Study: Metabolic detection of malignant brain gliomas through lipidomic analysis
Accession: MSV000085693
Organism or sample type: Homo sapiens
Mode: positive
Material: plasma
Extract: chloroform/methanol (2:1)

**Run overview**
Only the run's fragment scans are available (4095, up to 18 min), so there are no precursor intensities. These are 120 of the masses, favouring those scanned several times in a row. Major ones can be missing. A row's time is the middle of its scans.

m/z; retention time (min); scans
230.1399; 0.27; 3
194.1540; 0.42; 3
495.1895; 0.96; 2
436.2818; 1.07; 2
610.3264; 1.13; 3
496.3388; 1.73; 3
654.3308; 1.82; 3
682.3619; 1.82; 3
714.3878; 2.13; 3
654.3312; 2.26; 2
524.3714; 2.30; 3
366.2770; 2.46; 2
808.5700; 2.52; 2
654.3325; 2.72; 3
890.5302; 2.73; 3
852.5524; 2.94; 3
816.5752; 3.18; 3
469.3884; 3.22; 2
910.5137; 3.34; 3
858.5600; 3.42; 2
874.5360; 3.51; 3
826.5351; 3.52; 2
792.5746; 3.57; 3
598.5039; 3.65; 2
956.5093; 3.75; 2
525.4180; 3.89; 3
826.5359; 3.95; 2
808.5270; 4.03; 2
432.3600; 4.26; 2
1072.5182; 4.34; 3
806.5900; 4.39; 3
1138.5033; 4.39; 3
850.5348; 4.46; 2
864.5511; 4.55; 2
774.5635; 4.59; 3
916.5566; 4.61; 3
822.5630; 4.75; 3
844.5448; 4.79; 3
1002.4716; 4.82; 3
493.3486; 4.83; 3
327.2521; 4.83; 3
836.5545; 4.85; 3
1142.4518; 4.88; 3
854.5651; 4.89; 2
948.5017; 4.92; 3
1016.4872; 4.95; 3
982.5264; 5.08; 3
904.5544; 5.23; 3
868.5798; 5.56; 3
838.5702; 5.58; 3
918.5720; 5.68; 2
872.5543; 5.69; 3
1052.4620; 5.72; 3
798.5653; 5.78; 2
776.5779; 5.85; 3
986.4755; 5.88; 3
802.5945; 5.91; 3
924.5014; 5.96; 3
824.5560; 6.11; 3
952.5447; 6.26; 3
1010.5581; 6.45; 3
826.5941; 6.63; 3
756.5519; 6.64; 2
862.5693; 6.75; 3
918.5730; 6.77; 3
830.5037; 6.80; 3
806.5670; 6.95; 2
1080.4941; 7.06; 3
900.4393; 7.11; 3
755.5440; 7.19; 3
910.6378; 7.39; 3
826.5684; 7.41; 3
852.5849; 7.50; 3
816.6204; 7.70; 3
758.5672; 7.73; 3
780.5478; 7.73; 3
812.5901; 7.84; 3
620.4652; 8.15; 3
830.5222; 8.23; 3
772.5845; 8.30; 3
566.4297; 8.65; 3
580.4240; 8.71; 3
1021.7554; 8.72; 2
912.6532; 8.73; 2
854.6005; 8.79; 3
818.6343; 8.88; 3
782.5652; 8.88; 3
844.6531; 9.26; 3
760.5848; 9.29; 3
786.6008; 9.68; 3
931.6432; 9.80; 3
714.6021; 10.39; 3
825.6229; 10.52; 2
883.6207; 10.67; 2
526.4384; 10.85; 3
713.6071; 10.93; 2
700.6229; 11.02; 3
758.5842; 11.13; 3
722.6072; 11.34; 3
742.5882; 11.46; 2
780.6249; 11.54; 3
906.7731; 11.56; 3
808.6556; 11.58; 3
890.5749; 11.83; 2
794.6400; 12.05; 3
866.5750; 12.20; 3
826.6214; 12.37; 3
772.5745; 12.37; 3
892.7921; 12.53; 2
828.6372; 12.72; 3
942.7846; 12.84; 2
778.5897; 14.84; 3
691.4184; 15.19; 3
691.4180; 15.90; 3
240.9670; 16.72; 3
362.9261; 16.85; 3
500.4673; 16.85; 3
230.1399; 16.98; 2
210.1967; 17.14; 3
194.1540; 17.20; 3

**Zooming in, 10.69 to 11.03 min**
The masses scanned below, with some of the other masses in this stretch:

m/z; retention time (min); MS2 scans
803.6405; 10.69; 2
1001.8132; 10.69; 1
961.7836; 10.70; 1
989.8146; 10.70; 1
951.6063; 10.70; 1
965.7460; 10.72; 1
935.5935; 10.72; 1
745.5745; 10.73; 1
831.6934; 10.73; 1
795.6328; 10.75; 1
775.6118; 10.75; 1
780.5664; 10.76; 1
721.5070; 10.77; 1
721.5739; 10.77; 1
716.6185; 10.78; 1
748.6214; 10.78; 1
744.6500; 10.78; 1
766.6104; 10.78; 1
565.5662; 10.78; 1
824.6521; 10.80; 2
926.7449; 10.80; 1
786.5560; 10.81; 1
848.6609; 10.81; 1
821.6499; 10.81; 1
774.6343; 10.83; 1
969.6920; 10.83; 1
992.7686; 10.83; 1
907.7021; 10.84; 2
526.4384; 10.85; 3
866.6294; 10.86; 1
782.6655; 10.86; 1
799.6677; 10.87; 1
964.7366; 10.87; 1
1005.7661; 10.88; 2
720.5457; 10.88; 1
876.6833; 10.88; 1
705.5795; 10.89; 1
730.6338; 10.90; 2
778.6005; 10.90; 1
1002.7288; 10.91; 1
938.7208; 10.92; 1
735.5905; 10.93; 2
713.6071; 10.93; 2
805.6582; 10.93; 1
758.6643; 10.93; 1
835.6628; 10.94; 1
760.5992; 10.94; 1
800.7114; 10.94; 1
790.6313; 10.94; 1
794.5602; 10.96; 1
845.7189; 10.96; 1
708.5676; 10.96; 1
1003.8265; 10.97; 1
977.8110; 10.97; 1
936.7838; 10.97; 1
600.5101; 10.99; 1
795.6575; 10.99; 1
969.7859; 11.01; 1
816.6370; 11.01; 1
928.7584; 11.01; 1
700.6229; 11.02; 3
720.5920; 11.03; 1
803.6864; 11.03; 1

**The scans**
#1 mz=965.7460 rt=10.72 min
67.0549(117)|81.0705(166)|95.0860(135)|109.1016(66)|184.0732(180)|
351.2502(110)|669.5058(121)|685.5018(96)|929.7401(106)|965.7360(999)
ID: By mass alone: 109.1016 C8H13+, 95.0860 C7H11+, 81.0705 C6H9+, 67.0549 C5H7+.

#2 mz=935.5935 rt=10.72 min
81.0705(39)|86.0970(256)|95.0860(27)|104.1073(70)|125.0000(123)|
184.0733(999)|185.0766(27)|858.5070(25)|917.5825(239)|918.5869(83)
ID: By mass alone: 104.1073 C5H14NO+, 86.0970 C5H12N+.

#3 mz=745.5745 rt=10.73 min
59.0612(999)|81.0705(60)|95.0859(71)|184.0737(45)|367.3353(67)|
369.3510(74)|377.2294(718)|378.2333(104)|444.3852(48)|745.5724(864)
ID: By mass alone: 95.0859 C7H11+, 81.0705 C6H9+, 59.0612 C2H7N2+.

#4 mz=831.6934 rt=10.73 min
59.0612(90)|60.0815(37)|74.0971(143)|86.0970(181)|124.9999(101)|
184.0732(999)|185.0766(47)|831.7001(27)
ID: Tentative composition C47H96N2O7P+. Another ion of the same compound would help confirm this. Confidence 0.89.
Peak formulas, by exact mass: 831.7001 C47H96N2O7P+ precursor; 124.9999 C2H6O4P+; 86.0970 C5H12N+; 74.0971 C4H12N+; 59.0612 C2H7N2+

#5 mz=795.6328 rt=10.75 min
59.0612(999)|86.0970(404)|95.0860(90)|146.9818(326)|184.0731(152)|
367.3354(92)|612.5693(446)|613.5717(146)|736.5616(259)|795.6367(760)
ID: Lipid SM 39:1;O2 (C44H89N2O6P, [M+Na]+); chains and positions are not fixed. Confidence 0.90.
Peak formulas, by exact mass: 795.6367 C44H89N2NaO6P+ precursor; 736.5616 C41H80NNaO6P+ (loss of C3H9N); 146.9818 C2H5NaO4P+; 95.0860 C7H11+; 86.0970 C5H12N+; 59.0612 C2H7N2+

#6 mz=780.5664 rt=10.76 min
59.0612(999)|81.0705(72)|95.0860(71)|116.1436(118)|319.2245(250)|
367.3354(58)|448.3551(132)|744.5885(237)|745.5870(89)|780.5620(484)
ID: By mass alone: 116.1436 C7H18N+, 95.0860 C7H11+, 81.0705 C6H9+, 59.0612 C2H7N2+.

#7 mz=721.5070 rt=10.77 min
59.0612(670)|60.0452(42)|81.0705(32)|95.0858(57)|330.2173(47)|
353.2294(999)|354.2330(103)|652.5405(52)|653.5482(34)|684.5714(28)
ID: By mass alone: 95.0858 C7H11+, 59.0612 C2H7N2+.

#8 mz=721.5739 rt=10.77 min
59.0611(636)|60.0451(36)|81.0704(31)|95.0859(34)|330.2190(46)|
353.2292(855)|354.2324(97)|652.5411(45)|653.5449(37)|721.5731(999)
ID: Tentative composition C47H77O5+. Another ion of the same compound would help confirm this. Confidence 0.63.
Peak formulas, by exact mass: 721.5731 C47H77O5+ precursor; 353.2292 C27H29+; 95.0859 C7H11+

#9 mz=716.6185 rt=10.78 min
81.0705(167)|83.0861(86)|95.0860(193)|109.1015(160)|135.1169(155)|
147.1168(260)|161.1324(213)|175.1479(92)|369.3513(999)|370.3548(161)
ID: Ion formula C45H82NO5+; adduct and structure open. Another ion of the same compound would help confirm this. Confidence 0.93.
Peak formulas, by exact mass: 369.3513 C27H45+; 175.1479 C13H19+; 161.1324 C12H17+; 147.1168 C11H15+; 135.1169 C10H15+; 109.1015 C8H13+; 95.0860 C7H11+; 83.0861 C6H11+; 81.0705 C6H9+

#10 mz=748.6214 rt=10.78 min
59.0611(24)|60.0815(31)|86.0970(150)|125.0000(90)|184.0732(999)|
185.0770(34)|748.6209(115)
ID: Level 3: PC O-34:0 | C42H86NO7P | [M+H]+.
Peak formulas, by exact mass: 748.6209 C42H87NO7P+ precursor; 125.0000 C2H6O4P+; 86.0970 C5H12N+

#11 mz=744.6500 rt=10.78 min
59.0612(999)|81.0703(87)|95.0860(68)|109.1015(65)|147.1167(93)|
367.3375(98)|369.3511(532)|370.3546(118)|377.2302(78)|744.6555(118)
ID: Tentative composition C47H86NO5+. A better scan would help confirm this. Much of the strong signal is not assigned to this ion.

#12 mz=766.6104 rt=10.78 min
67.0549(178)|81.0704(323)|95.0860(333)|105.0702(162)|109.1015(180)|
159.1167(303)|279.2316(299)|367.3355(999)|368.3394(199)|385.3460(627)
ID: By mass alone: 159.1167 C12H15+, 109.1015 C8H13+, 105.0702 C8H9+, 95.0860 C7H11+, 81.0704 C6H9+, 67.0549 C5H7+.

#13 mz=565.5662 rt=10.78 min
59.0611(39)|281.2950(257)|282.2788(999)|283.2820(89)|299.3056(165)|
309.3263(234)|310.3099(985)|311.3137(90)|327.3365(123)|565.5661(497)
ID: Likely N-[2-(hexadecanoylamino)ethyl]octadecanamide, CCCCCCCCCCCCCCCCCC(=O)NCCNC(=O)CCCCCCCCCCCCCCC or a close isomer (C36H72N2O2, [M+H]+). Confidence 0.73. Class: Fatty Acyls.
Peak formulas, by exact mass: 565.5661 C36H73N2O2+ precursor; 327.3365 C20H43N2O+; 310.3099 C20H40NO+; 309.3263 C20H41N2+; 299.3056 C18H39N2O+; 282.2788 C18H36NO+; 281.2950 C18H37N2+

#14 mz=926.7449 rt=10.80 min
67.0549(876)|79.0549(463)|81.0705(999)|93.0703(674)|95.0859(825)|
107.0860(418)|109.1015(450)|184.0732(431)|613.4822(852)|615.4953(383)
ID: By mass alone: 109.1015 C8H13+, 107.0860 C8H11+, 95.0859 C7H11+, 93.0703 C7H9+, 81.0705 C6H9+, 79.0549 C6H7+, 67.0549 C5H7+.

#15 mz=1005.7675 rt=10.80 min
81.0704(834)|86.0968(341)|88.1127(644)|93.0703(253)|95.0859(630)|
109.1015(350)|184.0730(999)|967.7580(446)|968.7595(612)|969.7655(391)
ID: By mass alone: 109.1015 C8H13+, 95.0859 C7H11+, 93.0703 C7H9+, 88.1127 C5H14N+, 86.0968 C5H12N+, 81.0704 C6H9+.

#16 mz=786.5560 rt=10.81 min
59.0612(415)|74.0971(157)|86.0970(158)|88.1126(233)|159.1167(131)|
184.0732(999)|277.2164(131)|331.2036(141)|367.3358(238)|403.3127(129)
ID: By mass alone: 159.1167 C12H15+, 88.1126 C5H14N+, 86.0970 C5H12N+, 74.0971 C4H12N+, 59.0612 C2H7N2+.

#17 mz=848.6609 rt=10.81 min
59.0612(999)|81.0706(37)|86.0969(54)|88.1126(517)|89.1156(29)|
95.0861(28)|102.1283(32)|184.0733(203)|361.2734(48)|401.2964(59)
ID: Tentative composition C47H92N3NaO6P+. Another ion of the same compound would help confirm this. Confidence 0.69.
Peak formulas, by exact mass: 88.1126 C5H14N+; 86.0969 C5H12N+; 59.0612 C2H7N2+

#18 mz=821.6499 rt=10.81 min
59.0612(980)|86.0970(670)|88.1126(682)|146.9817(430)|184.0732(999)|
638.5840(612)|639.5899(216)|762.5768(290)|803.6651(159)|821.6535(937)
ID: Tentative composition C46H91N2NaO6P+. Confidence 0.59.
Peak formulas, by exact mass: 821.6535 C46H91N2NaO6P+ precursor; 762.5768 C43H82NNaO6P+ (loss of C3H9N); 146.9817 C2H5NaO4P+; 88.1126 C5H14N+; 86.0970 C5H12N+; 59.0612 C2H7N2+

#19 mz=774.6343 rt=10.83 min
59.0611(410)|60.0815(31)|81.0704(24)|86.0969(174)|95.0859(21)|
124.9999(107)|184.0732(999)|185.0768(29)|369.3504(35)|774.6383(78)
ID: Lipid: PC O-36:1 (C44H88NO7P, [M+H]+).
Peak formulas, by exact mass: 774.6383 C44H89NO7P+ precursor; 124.9999 C2H6O4P+; 86.0969 C5H12N+

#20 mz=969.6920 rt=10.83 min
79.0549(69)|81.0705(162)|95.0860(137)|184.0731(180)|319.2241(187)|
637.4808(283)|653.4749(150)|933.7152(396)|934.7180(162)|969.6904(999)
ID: Losses from the precursor: HCl to 933.7152. By mass alone: 95.0860 C7H11+, 81.0705 C6H9+, 79.0549 C6H7+.

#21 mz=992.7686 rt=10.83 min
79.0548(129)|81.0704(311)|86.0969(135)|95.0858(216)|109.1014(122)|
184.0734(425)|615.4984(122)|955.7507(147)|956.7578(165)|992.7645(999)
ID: By mass alone: 109.1014 C8H13+, 95.0858 C7H11+, 86.0969 C5H12N+, 81.0704 C6H9+, 79.0548 C6H7+.

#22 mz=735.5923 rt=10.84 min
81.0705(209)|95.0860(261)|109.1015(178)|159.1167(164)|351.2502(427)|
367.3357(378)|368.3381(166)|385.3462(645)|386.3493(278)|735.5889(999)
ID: Tentative composition C46H80NaO5+. Confidence 0.59.
Peak formulas, by exact mass: 735.5889 C46H80NaO5+ precursor; 351.2502 C19H36NaO4+; 159.1167 C12H15+; 109.1015 C8H13+; 95.0860 C7H11+; 81.0705 C6H9+

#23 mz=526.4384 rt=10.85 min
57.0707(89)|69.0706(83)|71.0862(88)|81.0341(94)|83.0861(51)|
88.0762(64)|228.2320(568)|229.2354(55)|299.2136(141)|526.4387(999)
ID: By mass alone: 88.0762 C4H10NO+, 83.0861 C6H11+, 81.0341 C5H5O+, 71.0862 C5H11+, 69.0706 C5H9+, 57.0707 C4H9+.

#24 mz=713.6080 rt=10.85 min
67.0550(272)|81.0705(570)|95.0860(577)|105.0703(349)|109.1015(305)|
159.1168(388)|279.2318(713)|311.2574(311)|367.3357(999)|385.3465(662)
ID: Tentative composition C46H81O5+. Confidence 0.74.
Peak formulas, by exact mass: 385.3465 C27H45O+; 367.3357 C27H43+; 311.2574 C19H35O3+; 279.2318 C18H31O2+; 159.1168 C12H15+; 109.1015 C8H13+; 105.0703 C8H9+; 95.0860 C7H11+; 81.0705 C6H9+; 67.0550 C5H7+

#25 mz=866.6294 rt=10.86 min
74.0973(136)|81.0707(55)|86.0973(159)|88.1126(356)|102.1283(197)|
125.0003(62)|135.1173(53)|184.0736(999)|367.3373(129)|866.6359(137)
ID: Tentative composition C49H89NO9P+. Confidence 0.66. Class: Glycerophospholipids.
Peak formulas, by exact mass: 866.6359 C49H89NO9P+ precursor; 367.3373 C27H43+; 135.1173 C10H15+; 125.0003 C2H6O4P+; 102.1283 C6H16N+; 88.1126 C5H14N+; 86.0973 C5H12N+; 81.0707 C6H9+; 74.0973 C4H12N+

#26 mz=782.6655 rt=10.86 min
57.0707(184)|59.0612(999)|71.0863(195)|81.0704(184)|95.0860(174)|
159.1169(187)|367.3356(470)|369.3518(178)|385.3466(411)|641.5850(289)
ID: By mass alone: 159.1169 C12H15+, 95.0860 C7H11+, 81.0704 C6H9+, 71.0863 C5H11+, 59.0612 C2H7N2+, 57.0707 C4H9+.

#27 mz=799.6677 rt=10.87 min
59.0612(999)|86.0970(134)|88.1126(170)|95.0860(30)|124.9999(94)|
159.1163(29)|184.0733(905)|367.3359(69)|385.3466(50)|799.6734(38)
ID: sphingomyelin; SM 41:2;O2; C46H91N2O6P; [M+H]+.
Peak formulas, by exact mass: 799.6734 C46H92N2O6P+ precursor; 385.3466 C27H45O+; 367.3359 C27H43+; 124.9999 C2H6O4P+; 88.1126 C5H14N+; 86.0970 C5H12N+; 59.0612 C2H7N2+

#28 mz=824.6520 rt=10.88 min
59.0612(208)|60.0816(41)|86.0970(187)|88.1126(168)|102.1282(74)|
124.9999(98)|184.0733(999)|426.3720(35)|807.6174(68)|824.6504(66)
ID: Level 3: PC O-40:4 | C48H90NO7P | [M+H]+.
Peak formulas, by exact mass: 824.6504 C48H91NO7P+ precursor; 124.9999 C2H6O4P+; 102.1282 C6H16N+; 88.1126 C5H14N+; 86.0970 C5H12N+; 60.0816 C3H10N+

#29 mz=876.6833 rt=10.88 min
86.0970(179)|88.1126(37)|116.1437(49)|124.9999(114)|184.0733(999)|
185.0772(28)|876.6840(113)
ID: Lipid: PC O-44:6 (C52H94NO7P, [M+H]+).
Peak formulas, by exact mass: 876.6840 C52H95NO7P+ precursor; 124.9999 C2H6O4P+; 116.1437 C7H18N+; 86.0970 C5H12N+

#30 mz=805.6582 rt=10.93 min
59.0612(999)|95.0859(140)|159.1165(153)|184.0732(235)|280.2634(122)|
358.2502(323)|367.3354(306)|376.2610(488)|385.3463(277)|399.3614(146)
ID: By mass alone: 95.0859 C7H11+, 59.0612 C2H7N2+.

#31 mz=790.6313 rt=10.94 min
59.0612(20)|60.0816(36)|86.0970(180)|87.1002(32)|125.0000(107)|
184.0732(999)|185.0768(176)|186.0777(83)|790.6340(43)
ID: PC 36:0, C44H88NO8P, [M+H]+; phosphatidylcholine by its class-specific fragments. Sum composition; the individual chains are not resolved.
Peak formulas, by exact mass: 790.6340 C44H89NO8P+ precursor; 125.0000 C2H6O4P+; 86.0970 C5H12N+

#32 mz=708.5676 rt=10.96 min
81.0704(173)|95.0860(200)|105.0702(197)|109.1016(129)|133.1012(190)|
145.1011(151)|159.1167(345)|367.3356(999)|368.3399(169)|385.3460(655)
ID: By mass alone: 159.1167 C12H15+, 145.1011 C11H13+, 133.1012 C10H13+, 109.1016 C8H13+, 105.0702 C8H9+, 95.0860 C7H11+, 81.0704 C6H9+.

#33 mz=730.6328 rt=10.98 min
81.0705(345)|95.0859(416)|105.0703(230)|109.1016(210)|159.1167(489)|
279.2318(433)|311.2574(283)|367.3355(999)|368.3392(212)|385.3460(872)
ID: Ion C46H84NO5+, likely [M+NH4]+ of C46H80O5; structure open. Confidence 0.91. Class: Steroids and steroid derivatives.
Peak formulas, by exact mass: 385.3460 C27H45O+; 367.3355 C27H43+; 311.2574 C19H35O3+; 279.2318 C18H31O2+; 159.1167 C12H15+; 109.1016 C8H13+; 105.0703 C8H9+; 95.0859 C7H11+; 81.0705 C6H9+

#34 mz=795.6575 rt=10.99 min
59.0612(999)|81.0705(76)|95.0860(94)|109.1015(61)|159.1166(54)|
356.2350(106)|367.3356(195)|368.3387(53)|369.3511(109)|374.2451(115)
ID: By mass alone: 159.1166 C12H15+, 109.1015 C8H13+, 95.0860 C7H11+, 81.0705 C6H9+, 59.0612 C2H7N2+.

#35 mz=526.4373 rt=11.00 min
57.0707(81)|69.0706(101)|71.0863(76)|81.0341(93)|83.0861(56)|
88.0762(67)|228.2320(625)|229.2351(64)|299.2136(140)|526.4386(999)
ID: By mass alone: 88.0762 C4H10NO+, 83.0861 C6H11+, 81.0341 C5H5O+, 71.0863 C5H11+, 69.0706 C5H9+, 57.0707 C4H9+. Ranked ion formulas (unconfirmed): C33H56N3O2+, score 0.14.

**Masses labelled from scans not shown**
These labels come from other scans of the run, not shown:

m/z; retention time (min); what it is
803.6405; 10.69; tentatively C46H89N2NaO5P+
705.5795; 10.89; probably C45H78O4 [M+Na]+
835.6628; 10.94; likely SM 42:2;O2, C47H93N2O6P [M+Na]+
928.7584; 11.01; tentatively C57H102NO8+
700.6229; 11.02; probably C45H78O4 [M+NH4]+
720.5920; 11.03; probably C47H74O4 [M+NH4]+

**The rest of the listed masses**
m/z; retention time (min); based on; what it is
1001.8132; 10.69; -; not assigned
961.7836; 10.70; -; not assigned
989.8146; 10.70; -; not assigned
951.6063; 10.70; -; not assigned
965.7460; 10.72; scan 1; not assigned
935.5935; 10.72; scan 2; not assigned
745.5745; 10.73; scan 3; not assigned
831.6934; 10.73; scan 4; tentatively C47H96N2O7P+
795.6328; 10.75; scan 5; SM 39:1;O2, C44H89N2O6P [M+Na]+
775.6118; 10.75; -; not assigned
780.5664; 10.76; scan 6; not assigned
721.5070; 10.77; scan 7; not assigned
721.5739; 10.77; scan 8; tentatively C47H77O5+
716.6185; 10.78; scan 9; probably C45H82NO5+
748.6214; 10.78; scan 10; PC O-34:0, C42H86NO7P [M+H]+
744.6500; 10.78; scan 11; tentatively C47H86NO5+ (the spectrum may be mixed)
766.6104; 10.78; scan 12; not assigned
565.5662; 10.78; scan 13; likely N-[2-(hexadecanoylamino)ethyl]octadecanamide or an isomer, C36H72N2O2 [M+H]+, usually a lab contaminant
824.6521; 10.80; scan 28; PC O-40:4, C48H90NO7P [M+H]+
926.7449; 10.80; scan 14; not assigned
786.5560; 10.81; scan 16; not assigned
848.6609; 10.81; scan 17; tentatively C47H92N3NaO6P+
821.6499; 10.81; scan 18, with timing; probably [M+Na]+ of the molecule that gives 799.6677 (SM 41:2;O2)
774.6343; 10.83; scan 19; PC O-36:1, C44H88NO7P [M+H]+
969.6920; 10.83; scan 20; not assigned
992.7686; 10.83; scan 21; not assigned
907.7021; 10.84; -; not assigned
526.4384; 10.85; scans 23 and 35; not assigned
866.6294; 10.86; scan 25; tentatively C49H89NO9P+
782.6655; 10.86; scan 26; not assigned
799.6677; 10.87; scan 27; SM 41:2;O2, C46H91N2O6P [M+H]+
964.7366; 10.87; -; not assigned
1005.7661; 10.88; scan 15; not assigned
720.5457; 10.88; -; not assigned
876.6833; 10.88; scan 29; PC O-44:6, C52H94NO7P [M+H]+
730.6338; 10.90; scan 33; probably C46H80O5 [M+NH4]+
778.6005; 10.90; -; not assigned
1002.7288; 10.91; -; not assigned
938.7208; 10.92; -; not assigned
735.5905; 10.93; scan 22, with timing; probably [M+Na]+ of the molecule that gives 730.6338 (C46H80O5)
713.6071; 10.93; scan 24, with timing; probably [M+H]+ of the molecule that gives 730.6338 (C46H80O5)
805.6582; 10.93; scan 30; not assigned
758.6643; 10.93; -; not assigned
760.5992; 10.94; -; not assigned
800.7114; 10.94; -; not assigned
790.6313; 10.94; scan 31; PC 36:0, C44H88NO8P [M+H]+
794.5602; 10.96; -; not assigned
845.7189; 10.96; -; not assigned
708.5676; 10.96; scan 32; not assigned
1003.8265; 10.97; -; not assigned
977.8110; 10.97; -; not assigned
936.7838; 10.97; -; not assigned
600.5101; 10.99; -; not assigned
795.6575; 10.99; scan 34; not assigned
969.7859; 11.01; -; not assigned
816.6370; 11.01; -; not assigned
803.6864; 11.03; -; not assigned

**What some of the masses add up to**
- At 10.87 min, 2 masses probably come from one molecule, SM 41:2;O2 (C46H91N2O6P): 799.6677 [M+H]+ and 821.6499 [M+Na]+.
- At 10.90 min, 3 masses probably come from one molecule, C46H80O5: 730.6338 [M+NH4]+, 713.6071 [M+H]+ and 735.5905 [M+Na]+.